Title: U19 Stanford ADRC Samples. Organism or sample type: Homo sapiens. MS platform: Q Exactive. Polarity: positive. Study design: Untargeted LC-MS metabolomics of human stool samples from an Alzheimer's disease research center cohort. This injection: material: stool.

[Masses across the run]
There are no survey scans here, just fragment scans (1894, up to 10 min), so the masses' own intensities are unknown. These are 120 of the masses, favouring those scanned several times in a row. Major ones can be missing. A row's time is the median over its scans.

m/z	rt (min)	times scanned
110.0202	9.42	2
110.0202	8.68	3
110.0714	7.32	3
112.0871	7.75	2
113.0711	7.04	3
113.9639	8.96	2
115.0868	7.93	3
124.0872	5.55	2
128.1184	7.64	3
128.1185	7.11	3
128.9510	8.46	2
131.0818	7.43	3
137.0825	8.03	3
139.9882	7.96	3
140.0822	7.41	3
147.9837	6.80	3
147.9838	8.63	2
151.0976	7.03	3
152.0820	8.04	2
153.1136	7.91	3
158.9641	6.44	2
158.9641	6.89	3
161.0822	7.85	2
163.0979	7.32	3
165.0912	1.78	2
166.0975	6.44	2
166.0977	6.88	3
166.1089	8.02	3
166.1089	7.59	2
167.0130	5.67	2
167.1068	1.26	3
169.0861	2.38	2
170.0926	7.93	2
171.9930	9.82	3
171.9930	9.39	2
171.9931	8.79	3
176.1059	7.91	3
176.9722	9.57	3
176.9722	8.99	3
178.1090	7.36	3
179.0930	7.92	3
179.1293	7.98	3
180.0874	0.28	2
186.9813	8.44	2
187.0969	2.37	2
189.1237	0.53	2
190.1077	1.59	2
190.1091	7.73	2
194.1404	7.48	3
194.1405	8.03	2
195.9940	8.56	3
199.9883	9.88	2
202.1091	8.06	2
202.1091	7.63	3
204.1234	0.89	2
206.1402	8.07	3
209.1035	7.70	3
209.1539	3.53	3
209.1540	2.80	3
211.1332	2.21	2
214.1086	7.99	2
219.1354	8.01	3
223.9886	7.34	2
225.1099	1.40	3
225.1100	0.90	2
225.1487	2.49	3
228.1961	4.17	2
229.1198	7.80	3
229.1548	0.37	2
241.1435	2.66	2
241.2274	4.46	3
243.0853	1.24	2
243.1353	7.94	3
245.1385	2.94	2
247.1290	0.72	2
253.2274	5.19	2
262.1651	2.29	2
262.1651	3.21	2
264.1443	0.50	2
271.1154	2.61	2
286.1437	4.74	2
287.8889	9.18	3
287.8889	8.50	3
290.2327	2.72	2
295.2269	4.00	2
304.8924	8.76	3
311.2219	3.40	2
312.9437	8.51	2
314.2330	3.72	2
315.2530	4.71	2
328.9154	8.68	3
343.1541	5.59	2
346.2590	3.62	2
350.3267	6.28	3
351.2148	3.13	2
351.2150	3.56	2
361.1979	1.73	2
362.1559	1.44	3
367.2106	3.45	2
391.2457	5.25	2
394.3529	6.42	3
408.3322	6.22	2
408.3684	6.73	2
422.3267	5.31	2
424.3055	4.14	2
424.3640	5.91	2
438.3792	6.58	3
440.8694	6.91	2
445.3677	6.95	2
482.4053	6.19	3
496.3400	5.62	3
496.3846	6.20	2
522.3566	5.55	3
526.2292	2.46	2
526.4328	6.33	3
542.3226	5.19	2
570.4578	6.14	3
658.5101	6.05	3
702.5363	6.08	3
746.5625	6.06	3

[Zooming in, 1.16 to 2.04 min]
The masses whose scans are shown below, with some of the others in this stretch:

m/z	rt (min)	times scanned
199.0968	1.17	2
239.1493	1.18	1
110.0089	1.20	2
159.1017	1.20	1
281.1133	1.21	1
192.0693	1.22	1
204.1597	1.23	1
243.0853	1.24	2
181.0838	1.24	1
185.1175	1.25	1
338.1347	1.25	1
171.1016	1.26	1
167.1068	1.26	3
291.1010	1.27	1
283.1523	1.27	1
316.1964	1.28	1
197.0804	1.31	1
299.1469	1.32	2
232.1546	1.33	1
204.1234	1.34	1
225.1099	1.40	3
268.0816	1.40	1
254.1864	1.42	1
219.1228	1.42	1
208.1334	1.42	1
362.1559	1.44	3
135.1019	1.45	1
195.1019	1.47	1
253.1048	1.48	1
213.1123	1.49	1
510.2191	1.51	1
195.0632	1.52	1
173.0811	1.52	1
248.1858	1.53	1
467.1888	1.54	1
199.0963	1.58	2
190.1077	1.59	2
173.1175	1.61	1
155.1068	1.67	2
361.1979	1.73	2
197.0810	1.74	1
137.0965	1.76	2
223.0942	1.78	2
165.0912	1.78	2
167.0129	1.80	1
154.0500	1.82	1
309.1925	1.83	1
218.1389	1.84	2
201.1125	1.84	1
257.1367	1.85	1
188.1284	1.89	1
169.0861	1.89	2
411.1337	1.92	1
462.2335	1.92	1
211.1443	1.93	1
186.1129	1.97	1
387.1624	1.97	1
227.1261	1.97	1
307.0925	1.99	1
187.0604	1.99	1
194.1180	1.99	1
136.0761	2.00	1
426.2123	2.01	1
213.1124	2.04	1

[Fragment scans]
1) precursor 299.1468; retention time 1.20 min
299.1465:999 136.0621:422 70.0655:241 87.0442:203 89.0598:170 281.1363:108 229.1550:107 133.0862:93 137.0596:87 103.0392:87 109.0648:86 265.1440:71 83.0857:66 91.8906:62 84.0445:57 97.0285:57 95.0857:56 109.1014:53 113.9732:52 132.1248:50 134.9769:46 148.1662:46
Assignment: Neutral losses: H2O to 281.1363. Candidate ion formulas, none certain: C11H19N6O4+ 0.79. The first would be C11H18N6O4 as [M+H]+. Assuming C11H19N6O4+: assigned ions: 281.1363 C11H17N6O3+, 136.0621 C5H6N5+, 133.0862 C6H13O3+, 109.0648 C7H9O+, 103.0392 C4H7O3+, 97.0285 C5H5O2+, 95.0857 C7H11+, 89.0598 C4H9O2+, 87.0442 C4H7O2+, 84.0445 C4H6NO+, 83.0857 C6H11+, 70.0655 C4H8N+. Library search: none.

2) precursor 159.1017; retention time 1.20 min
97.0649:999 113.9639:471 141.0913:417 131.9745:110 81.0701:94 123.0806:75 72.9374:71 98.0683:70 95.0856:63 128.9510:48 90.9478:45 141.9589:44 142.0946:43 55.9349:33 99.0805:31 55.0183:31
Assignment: Ion C8H15O3+, likely [M+H]+ of C8H14O3; structure open. Estimated probability 0.95.
Peak assignments:
- 141.0913 C8H13O2+ loss of H2O
- 123.0806 C8H11O+ loss of 2 H2O
- 97.0649 C6H9O+ loss of C2H6O2
- 95.0856 C7H11+ loss of CH2O2 + H2O
- 81.0701 C6H9+ loss of C2H6O3

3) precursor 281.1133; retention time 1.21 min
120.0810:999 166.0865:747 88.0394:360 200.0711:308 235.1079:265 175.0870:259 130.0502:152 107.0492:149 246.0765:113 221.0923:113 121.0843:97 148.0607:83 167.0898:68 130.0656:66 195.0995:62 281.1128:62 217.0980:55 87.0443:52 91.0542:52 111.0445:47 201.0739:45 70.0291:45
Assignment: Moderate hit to Asp-Phe, NC(CC(=O)O)C(=O)NC(Cc1ccccc1)C(=O)O; C13H16N2O5 as [M+H]+. The formula is firmer than the structure. Belongs to Carboxylic acids and derivatives.
Peak assignments:
- 281.1128 C13H17N2O5+ precursor
- 246.0765 C13H12NO4+ loss of H2O + NH3
- 235.1079 C12H15N2O3+ loss of CH2O2
- 221.0923 C11H13N2O3+ loss of C2H4O2
- 217.0980 C12H13N2O2+ loss of CH2O2 + H2O
- 200.0711 C12H10NO2+
- 175.0870 C10H11N2O+
- 166.0865 C9H12NO2+
- 130.0656 C9H8N+
- 120.0810 C8H10N+
- 107.0492 C7H7O+
- 91.0542 C7H7+
- 88.0394 C3H6NO2+
- 70.0291 C3H4NO+

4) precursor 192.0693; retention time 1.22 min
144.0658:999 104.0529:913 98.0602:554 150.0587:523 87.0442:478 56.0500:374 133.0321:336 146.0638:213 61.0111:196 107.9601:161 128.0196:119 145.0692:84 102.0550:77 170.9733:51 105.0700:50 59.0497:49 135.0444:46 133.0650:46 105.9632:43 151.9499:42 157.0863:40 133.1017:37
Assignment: Level 2: N-acetyl-dl-methionine | C7H13NO3S | [M+H]+ | CSCCC(NC(C)=O)C(=O)O Alternative with the same formula: CCCC(=O)NC(CS)C(=O)O.
Peak assignments:
- 150.0587 C5H12NO2S+ loss of C2H2O
- 146.0638 C6H12NOS+ loss of CH2O2
- 144.0658 C6H10NO3+ loss of CH4S
- 133.0321 C5H9O2S+ loss of C2H5NO
- 104.0529 C4H10NS+ loss of C3H4O3
- 102.0550 C4H8NO2+ loss of C3H6OS
- 98.0602 C5H8NO+ loss of C2H6O2S
- 61.0111 C2H5S+
- 56.0500 C3H6N+

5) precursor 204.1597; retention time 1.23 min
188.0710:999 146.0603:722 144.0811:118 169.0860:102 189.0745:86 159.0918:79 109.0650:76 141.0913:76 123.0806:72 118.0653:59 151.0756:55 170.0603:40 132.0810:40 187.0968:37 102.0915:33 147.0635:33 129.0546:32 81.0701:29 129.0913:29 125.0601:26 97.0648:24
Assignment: Ion formula probably C10H22NO3+. This spectrum alone may not be enough to confirm it. Much of the strong signal is not assigned to this ion.

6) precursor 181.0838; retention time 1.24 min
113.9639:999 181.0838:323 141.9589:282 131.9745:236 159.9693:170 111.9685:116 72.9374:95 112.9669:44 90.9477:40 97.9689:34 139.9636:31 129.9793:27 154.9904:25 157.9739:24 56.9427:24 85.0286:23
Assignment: Elutes with scan 2, and together they fit one molecule, C8H14O3, as [M+H]+ there and [M+Na]+ here. That would make the ion C8H14NaO3+.

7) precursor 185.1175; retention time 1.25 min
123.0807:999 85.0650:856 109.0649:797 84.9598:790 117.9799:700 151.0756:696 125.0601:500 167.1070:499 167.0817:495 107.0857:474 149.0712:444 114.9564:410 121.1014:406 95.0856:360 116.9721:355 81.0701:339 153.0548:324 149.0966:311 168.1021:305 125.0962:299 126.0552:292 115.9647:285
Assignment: Ion C10H17O3+, likely [M+H]+ of C10H16O3; structure open. Estimated probability 0.75.
Peak assignments:
- 167.1070 C10H15O2+ loss of H2O
- 151.0756 C9H11O2+
- 149.0966 C10H13O+ loss of 2 H2O
- 125.0962 C8H13O+ loss of C2H4O2
- 125.0601 C7H9O2+ loss of C3H8O
- 123.0807 C8H11O+ loss of C2H6O2
- 121.1014 C9H13+ loss of CH2O2 + H2O
- 109.0649 C7H9O+ loss of C3H8O2
- 107.0857 C8H11+ loss of C2H6O3
- 95.0856 C7H11+ loss of C3H6O3
- 85.0650 C5H9O+
- 81.0701 C6H9+

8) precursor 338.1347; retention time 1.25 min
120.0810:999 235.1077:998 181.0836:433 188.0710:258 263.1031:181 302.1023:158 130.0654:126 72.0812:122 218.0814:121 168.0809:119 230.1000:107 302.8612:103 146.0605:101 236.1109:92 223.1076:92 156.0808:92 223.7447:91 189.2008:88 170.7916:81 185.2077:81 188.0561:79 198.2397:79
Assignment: Ion formula probably C15H20N3O6+. Estimated probability 0.83.
Peak assignments:
- 263.1031 C13H15N2O4+ loss of C2H5NO2
- 235.1077 C12H15N2O3+
- 223.1076 C11H15N2O3+
- 218.0814 C12H12NO3+
- 188.0710 C11H10NO2+
- 188.0561 C7H10NO5+
- 168.0809 C12H10N+
- 156.0808 C11H10N+
- 146.0605 C9H8NO+
- 130.0654 C9H8N+
- 120.0810 C8H10N+
- 72.0812 C4H10N+
Chance of each structure for C15H19N3O6 [M+H]+:
- Asp-Phe-Gly, NC(CC(=O)O)C(=O)NC(Cc1ccccc1)C(=O)NCC(=O)O: 0.34
- Phe-Asp-Gly, NC(Cc1ccccc1)C(=O)NC(CC(=O)O)C(=O)NCC(=O)O: 0.14
- other: 0.52

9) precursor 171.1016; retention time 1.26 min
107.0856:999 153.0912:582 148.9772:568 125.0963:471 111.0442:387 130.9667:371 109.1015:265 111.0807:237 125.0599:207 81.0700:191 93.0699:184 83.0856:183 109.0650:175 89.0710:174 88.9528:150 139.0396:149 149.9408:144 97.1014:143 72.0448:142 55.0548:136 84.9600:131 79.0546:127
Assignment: Ion C9H15O3+, likely [M+H]+ of C9H14O3; structure open. Estimated probability 0.94.
Peak assignments:
- 153.0912 C9H13O2+ loss of H2O
- 125.0963 C8H13O+ loss of CH2O2
- 125.0599 C7H9O2+ loss of C2H6O
- 111.0807 C7H11O+ loss of C2H4O2
- 111.0442 C6H7O2+ loss of C3H8O
- 109.1015 C8H13+ loss of CH2O3
- 109.0650 C7H9O+ loss of C2H6O2
- 107.0856 C8H11+ loss of CH2O2 + H2O
- 97.1014 C7H13+ loss of C2H2O3
- 93.0699 C7H9+ loss of C2H6O3
- 83.0856 C6H11+ loss of C3H4O3
- 81.0700 C6H9+ loss of C3H6O3
- 79.0546 C6H7+ loss of C3H8O3
- 55.0548 C4H7+

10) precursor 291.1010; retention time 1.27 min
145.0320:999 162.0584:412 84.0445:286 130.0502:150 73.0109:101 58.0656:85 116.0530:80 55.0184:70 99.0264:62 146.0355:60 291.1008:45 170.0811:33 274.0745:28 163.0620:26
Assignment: [M+H]+ of C11H18N2O5S; best candidate, uncertain: CC=CSCC(NC(=O)CCC(N)C(=O)O)C(=O)O. Estimated probability 0.66. Class: Carboxylic acids and derivatives.
Peak assignments:
- 291.1008 C11H19N2O5S+ precursor
- 162.0584 C6H12NO2S+
- 145.0320 C6H9O2S+
- 130.0502 C5H8NO3+
- 116.0530 C5H10NS+
- 99.0264 C5H7S+
- 84.0445 C4H6NO+
- 73.0109 C3H5S+
- 58.0656 C3H8N+
- 55.0184 C3H3O+
Chance of each structure for C11H18N2O5S [M+H]+:
- CC=CSCC(NC(=O)CCC(N)C(=O)O)C(=O)O: 0.66
- other: 0.34

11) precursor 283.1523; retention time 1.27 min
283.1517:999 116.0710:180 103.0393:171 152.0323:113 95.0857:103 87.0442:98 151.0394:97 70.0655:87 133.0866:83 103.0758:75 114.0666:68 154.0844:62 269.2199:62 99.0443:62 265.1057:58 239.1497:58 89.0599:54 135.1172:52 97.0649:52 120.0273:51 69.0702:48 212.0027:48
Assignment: Fragments with one fitting formula: 133.0866 C6H13O3+, 116.0710 C5H10NO2+, 114.0666 C4H8N3O+, 103.0758 C5H11O2+, 103.0393 C4H7O3+, 99.0443 C5H7O2+, 97.0649 C6H9O+, 95.0857 C7H11+, 89.0599 C4H9O2+, 87.0442 C4H7O2+, 70.0655 C4H8N+, 69.0702 C5H9+. Often a marker: 133.0866 (polyethylene glycol unit), 89.0599 (polyethylene glycol unit), 70.0655 (proline immonium); isomers are possible. Formula: undetermined. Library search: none.

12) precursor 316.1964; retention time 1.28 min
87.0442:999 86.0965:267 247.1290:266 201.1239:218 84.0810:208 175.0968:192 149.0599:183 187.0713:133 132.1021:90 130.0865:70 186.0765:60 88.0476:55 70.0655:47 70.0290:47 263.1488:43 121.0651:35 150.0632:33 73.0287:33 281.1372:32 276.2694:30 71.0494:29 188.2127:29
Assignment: Ion formula probably C12H30NO8+. This ion alone may not settle the call. Estimated probability 0.58.
Peak assignments:
- 263.1488 C12H23O6+ loss of 2 H2O + NH3
- 149.0599 C9H9O2+
- 132.1021 C6H14NO2+
- 130.0865 C6H12NO2+
- 87.0442 C4H7O2+
- 86.0965 C5H12N+
- 84.0810 C5H10N+
- 70.0655 C4H8N+
- 70.0290 C3H4NO+

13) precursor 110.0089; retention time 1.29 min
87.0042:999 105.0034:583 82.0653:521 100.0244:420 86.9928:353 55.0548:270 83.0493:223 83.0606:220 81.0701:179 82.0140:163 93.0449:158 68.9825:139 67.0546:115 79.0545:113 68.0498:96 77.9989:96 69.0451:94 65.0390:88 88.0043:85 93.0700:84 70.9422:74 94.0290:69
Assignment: Probably not a sample metabolite as such: magnesium adduct ion, MgC3H4NO2+. Estimated probability 0.79.

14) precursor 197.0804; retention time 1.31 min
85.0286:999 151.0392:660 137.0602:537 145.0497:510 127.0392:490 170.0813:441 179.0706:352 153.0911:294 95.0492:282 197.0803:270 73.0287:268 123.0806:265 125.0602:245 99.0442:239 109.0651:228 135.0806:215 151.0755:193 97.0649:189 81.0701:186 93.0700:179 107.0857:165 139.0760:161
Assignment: Neutral losses: H2O to 179.0706, CO2 to 153.0911, C2H6O to 151.0392, C2H4O2 to 137.0602. Candidate ion formulas, none certain: C10H13O4+ 0.87. The first would be C10H12O4 as [M+H]+. Assuming C10H13O4+: fragments: 179.0706 C10H11O3+, 153.0911 C9H13O2+, 151.0755 C9H11O2+, 151.0392 C8H7O3+, 145.0497 C6H9O4+, 139.0760 C8H11O2+, 137.0602 C8H9O2+, 135.0806 C9H11O+, 127.0392 C6H7O3+, 125.0602 C7H9O2+, 123.0806 C8H11O+, 109.0651 C7H9O+, 107.0857 C8H11+, 99.0442 C5H7O2+, 97.0649 C6H9O+, 95.0492 C6H7O+, 93.0700 C7H9+, 85.0286 C4H5O2+, 81.0701 C6H9+, 73.0287 C3H5O2+. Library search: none.

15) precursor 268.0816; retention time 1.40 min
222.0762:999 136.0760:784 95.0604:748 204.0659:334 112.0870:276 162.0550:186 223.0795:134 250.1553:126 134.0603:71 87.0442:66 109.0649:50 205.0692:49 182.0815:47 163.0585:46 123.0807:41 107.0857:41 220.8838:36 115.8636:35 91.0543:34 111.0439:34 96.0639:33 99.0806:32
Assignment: Ion C12H14NO6+, likely [M+H]+ of C12H13NO6; structure open. Estimated probability 0.83. Class: Carboxylic acids and derivatives.
Peak assignments:
- 222.0762 C11H12NO4+ loss of CH2O2
- 204.0659 C11H10NO3+ loss of CH2O2 + H2O
- 182.0815 C9H12NO3+ loss of C3H2O3
- 162.0550 C9H8NO2+
- 136.0760 C8H10NO+
- 134.0603 C8H8NO+
- 123.0807 C8H11O+
- 109.0649 C7H9O+
- 107.0857 C8H11+
- 87.0442 C4H7O2+
Chance of each structure for C12H13NO6 [M+H]+:
- O=C(O)CCc1cc(O)c2n(c1=O)C(C(=O)O)CC2: 0.21
- other: 0.79

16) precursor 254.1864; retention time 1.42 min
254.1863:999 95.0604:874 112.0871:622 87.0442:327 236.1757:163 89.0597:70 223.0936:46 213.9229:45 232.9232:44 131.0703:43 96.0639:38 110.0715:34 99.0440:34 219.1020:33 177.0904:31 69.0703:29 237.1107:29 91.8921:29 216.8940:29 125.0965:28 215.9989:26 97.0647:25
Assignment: Ion C13H24N3O2+, likely [M+H]+ of C13H23N3O2; structure open. Estimated probability 0.94. Class: Fatty Acyls.
Peak assignments:
- 254.1863 C13H24N3O2+ precursor
- 236.1757 C13H22N3O+ loss of H2O
- 112.0871 C5H10N3+
- 95.0604 C5H7N2+
- 87.0442 C4H7O2+
Chance of each structure for C13H23N3O2 [M+H]+:
- CCCCCC(O)CC(=O)NCCc1cnc[nH]1 (in silico): 0.13
- other: 0.87

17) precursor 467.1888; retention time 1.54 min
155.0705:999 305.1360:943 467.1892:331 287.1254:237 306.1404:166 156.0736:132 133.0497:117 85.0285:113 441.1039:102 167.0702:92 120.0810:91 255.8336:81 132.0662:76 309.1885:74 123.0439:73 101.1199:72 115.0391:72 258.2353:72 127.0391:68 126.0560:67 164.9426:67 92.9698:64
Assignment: Ion formula probably C21H32NaO10+. Estimated probability 0.59.
Peak assignments:
- 467.1892 C21H32NaO10+ precursor
- 305.1360 C15H22NaO5+
- 287.1254 C15H20NaO4+
- 167.0702 C9H11O3+
- 155.0705 C8H11O3+
- 133.0497 C5H9O4+
- 127.0391 C6H7O3+
- 123.0439 C7H7O2+
- 115.0391 C5H7O3+
- 85.0285 C4H5O2+

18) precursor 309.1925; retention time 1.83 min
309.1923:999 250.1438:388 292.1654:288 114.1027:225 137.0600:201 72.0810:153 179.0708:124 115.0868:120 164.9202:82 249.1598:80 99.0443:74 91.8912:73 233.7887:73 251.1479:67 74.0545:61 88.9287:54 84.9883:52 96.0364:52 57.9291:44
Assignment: Ion C15H25N4O3+, likely [M+H]+ of C15H24N4O3; structure open. Estimated probability 0.95.
Peak assignments:
- 309.1923 C15H25N4O3+ precursor
- 292.1654 C15H22N3O3+ loss of NH3
- 250.1438 C14H20NO3+ loss of CH5N3
- 249.1598 C14H21N2O2+ loss of CH4N2O
- 179.0708 C10H11O3+
- 137.0600 C8H9O2+
- 115.0868 C5H11N2O+
- 114.1027 C5H12N3+
- 99.0443 C5H7O2+
- 72.0810 C4H10N+
Chance of each structure for C15H24N4O3 [M+H]+:
- COc1cc(CCC(=O)NCCCCNC(=N)N)ccc1O (in silico): 0.13
- COc1ccc(CCC(=O)NCCCCNC(=N)N)cc1O (in silico): 0.07
- other: 0.80

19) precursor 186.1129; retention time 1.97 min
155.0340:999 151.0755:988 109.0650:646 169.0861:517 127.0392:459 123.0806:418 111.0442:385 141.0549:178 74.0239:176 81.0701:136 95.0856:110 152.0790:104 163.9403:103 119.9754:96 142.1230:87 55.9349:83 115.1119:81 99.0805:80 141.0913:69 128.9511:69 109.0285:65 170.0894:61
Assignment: Ion C9H16NO3+, likely [M+NH4]+ of C9H12O3; structure open. Estimated probability 0.87.
Peak assignments:
- 169.0861 C9H13O3+ loss of NH3
- 151.0755 C9H11O2+ loss of H2O + NH3
- 141.0913 C8H13O2+ loss of CH3NO
- 141.0549 C7H9O3+ loss of C2H7N
- 127.0392 C6H7O3+ loss of C3H9N
- 123.0806 C8H11O+ loss of CH5NO2
- 115.1119 C7H15O+ loss of C2HNO2
- 111.0442 C6H7O2+ loss of C3H9NO
- 109.0650 C7H9O+ loss of C2H7NO2
- 109.0285 C6H5O2+
- 99.0805 C6H11O+ loss of C3H5NO2
- 95.0856 C7H11+ loss of C2H5NO3
- 81.0701 C6H9+

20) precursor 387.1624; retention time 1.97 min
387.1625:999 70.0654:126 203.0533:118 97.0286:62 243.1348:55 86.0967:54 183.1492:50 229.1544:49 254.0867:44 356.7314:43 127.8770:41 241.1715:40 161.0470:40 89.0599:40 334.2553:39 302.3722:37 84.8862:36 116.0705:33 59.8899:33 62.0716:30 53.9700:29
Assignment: Fragments with one fitting formula: 116.0705 C5H10NO2+, 97.0286 C5H5O2+, 89.0599 C4H9O2+, 86.0967 C5H12N+, 70.0654 C4H8N+. Often a marker: 89.0599 (polyethylene glycol unit), 86.0967 (leucine or isoleucine immonium), 70.0654 (proline immonium); isomers are possible. Formula: undetermined. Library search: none.

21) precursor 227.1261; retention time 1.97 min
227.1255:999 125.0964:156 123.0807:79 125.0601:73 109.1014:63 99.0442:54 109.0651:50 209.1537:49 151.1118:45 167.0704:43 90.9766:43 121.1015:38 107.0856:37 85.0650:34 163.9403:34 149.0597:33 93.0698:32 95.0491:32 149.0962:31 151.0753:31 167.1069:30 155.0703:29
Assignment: Ion formula probably C10H20NaO4+. This spectrum alone may not be enough to confirm it. Estimated probability 0.64.
Peak assignments:
- 227.1255 C10H20NaO4+ precursor
- 167.1069 C10H15O2+
- 151.1118 C10H15O+
- 149.0962 C10H13O+
- 125.0964 C8H13O+
- 125.0601 C7H9O2+
- 123.0807 C8H11O+
- 121.1015 C9H13+
- 109.1014 C8H13+
- 109.0651 C7H9O+
- 107.0856 C8H11+
- 99.0442 C5H7O2+
- 95.0491 C6H7O+
- 93.0698 C7H9+
- 85.0650 C5H9O+

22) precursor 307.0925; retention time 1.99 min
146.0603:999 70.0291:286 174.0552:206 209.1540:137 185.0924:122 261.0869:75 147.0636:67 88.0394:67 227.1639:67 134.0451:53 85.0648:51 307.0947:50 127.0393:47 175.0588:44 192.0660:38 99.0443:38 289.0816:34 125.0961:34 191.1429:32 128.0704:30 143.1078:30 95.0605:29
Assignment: [M+H]+ of C14H14N2O6; best candidate, uncertain: 2-oxindole-3-acetyl-aspartic acid, O=C(O)CC(NC(=O)CC1C(=O)Nc2ccccc21)C(=O)O. Estimated probability 0.64. Class: Carboxylic acids and derivatives.
Peak assignments:
- 307.0947 C14H15N2O6+ precursor
- 261.0869 C13H13N2O4+ loss of CH2O2
- 174.0552 C10H8NO2+
- 146.0603 C9H8NO+
- 134.0451 C4H8NO4+
- 127.0393 C6H7O3+
- 88.0394 C3H6NO2+
- 85.0648 C5H9O+
- 70.0291 C3H4NO+
Chance of each structure for C14H14N2O6 [M+H]+:
- 2-oxindole-3-acetyl-aspartic acid, O=C(O)CC(NC(=O)CC1C(=O)Nc2ccccc21)C(=O)O: 0.64
- other: 0.36

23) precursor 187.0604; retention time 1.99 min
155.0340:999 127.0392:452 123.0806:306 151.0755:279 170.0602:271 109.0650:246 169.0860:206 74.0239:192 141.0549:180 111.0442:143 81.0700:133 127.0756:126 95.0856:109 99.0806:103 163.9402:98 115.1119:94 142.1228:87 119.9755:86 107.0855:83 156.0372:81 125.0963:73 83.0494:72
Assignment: Ion C8H11O5+, likely [M+H]+ of C8H10O5; structure open. Estimated probability 0.80.
Peak assignments:
- 155.0340 C7H7O4+ loss of CH4O
- 141.0549 C7H9O3+ loss of CH2O2
- 127.0392 C6H7O3+ loss of C2H4O2
- 111.0442 C6H7O2+ loss of C2H4O3
- 109.0650 C7H9O+ loss of CH2O4
- 99.0806 C6H11O+ loss of C2O4
- 83.0494 C5H7O+
- 81.0700 C6H9+

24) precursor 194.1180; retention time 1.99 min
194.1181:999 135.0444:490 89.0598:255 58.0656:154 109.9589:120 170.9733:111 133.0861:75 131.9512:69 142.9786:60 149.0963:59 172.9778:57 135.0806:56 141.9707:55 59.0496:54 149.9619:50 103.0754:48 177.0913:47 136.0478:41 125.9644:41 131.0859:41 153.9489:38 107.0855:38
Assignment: Ion formula probably C11H16NO2+. Estimated probability 0.66.
Peak assignments:
- 194.1181 C11H16NO2+ precursor
- 177.0913 C11H13O2+ loss of NH3
- 149.0963 C10H13O+ loss of CH3NO
- 135.0806 C9H11O+ loss of C2H5NO
- 135.0444 C8H7O2+ loss of C3H9N
- 131.0859 C10H11+ loss of CH5NO2
- 107.0855 C8H11+ loss of C3H5NO2
- 103.0754 C5H11O2+ loss of C6H5N
- 59.0496 C3H7O+
- 58.0656 C3H8N+
Chance of each structure for C11H16NO2 [M]+:
- (3-carboxyphenyl)methyl-trimethylazanium, C[N+](C)(C)Cc1cccc(C(=O)O)c1: 0.29
- (4-carboxyphenyl)methyl-trimethylazanium, C[N+](C)(C)Cc1ccc(C(=O)O)cc1: 0.05
- other: 0.66

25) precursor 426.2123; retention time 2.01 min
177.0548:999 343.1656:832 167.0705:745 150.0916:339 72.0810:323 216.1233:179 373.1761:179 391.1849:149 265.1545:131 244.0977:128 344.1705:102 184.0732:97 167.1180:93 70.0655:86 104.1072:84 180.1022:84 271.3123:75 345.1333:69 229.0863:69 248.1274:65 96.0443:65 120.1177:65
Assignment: Ion formula probably C21H32NO8+. Estimated probability 0.66.
Peak assignments:
- 345.1333 C19H21O6+
- 229.0863 C14H13O3+
- 216.1233 C10H18NO4+
- 180.1022 C10H14NO2+
- 177.0548 C10H9O3+
- 167.0705 C9H11O3+
- 150.0916 C9H12NO+

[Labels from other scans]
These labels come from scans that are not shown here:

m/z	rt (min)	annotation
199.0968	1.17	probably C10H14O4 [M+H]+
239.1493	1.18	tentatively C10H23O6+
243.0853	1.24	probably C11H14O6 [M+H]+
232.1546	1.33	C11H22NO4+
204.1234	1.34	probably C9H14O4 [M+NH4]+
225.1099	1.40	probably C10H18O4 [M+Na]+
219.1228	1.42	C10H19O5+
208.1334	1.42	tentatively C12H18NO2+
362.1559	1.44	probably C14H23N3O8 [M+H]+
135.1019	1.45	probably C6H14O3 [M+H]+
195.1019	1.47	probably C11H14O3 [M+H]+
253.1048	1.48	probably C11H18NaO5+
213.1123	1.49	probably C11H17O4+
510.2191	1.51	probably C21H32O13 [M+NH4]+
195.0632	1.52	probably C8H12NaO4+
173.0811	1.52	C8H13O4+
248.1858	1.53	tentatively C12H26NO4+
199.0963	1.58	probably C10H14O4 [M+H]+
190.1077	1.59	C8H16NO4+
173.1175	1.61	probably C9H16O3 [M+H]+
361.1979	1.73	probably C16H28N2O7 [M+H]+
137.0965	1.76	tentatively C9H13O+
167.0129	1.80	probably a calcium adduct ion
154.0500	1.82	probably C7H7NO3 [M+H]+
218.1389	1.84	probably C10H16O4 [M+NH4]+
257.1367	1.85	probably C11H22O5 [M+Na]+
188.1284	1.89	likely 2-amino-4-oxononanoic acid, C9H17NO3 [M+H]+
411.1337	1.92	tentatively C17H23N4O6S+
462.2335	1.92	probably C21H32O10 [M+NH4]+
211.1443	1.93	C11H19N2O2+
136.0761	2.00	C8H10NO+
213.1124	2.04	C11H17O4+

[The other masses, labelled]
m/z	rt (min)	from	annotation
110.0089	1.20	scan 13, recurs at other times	probably a magnesium adduct ion (perhaps background, or a peak's tail)
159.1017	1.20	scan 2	probably C8H14O3 [M+H]+
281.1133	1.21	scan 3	tentatively Asp-Phe or an isomer, C13H16N2O5 [M+H]+
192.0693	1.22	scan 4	putatively N-acetyl-dl-methionine or an isomer, C7H13NO3S [M+H]+
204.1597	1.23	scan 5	tentatively C10H22NO3+ (the spectrum may be mixed)
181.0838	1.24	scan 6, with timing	probably [M+Na]+ of the molecule that gives 159.1017 (C8H14O3)
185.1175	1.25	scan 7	probably C10H16O3 [M+H]+
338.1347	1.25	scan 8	tentatively C15H20N3O6+
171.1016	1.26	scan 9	probably C9H14O3 [M+H]+
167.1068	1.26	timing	probably [M+H-H2O]+ of the molecule that gives 185.1175 (C10H16O3)
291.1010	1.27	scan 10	tentatively CC=CSCC(NC(=O)CCC(N)C(=O)O)C(=O)O, C11H18N2O5S [M+H]+
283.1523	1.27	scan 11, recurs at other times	unassigned (perhaps background, or a peak's tail)
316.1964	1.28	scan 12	tentatively C12H30NO8+
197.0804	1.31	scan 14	unassigned
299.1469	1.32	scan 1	unassigned
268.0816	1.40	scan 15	probably C12H13NO6 [M+H]+
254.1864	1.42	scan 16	probably C13H23N3O2 [M+H]+
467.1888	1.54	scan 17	tentatively C21H32NaO10+
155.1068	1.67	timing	probably [M+H-H2O]+ of the molecule that gives 173.1175 (C9H16O3)
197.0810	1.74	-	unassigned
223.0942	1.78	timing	probably [M+Na]+ of the molecule that gives 218.1389 (C10H16O4)
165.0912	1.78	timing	probably [M+H-2H2O]+ of the molecule that gives 218.1389 (C10H16O4)
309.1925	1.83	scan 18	probably C15H24N4O3 [M+H]+
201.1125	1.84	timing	probably [M+H]+ of the molecule that gives 218.1389 (C10H16O4)
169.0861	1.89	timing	probably [M+H]+ of the molecule that gives 186.1129 (C9H12O3)
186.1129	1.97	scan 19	probably C9H12O3 [M+NH4]+
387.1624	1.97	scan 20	unassigned
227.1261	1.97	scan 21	tentatively C10H20NaO4+
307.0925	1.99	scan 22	tentatively 2-oxindole-3-acetyl-aspartic acid, C14H14N2O6 [M+H]+
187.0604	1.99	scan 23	probably C8H10O5 [M+H]+
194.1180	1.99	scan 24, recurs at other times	tentatively C11H16NO2+ (perhaps background, or a peak's tail)
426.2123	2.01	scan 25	tentatively C21H32NO8+

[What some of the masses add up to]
- At 1.20 min, 2 masses probably come from one molecule, C8H14O3: 159.1017 [M+H]+ and 181.0838 [M+Na]+.
- At 1.25 min, 2 masses probably come from one molecule, C10H16O3: 185.1175 [M+H]+ and 167.1068 [M+H-H2O]+.
- At 1.61 min, 2 masses probably come from one molecule, C9H16O3: 173.1175 [M+H]+ and 155.1068 [M+H-H2O]+.
- At 1.84 min, 4 masses probably come from one molecule, C10H16O4: 218.1389 [M+NH4]+, 201.1125 [M+H]+, 223.0942 [M+Na]+ and 165.0912 [M+H-2H2O]+.
- At 1.97 min, 2 masses probably come from one molecule, C9H12O3: 186.1129 [M+NH4]+ and 169.0861 [M+H]+.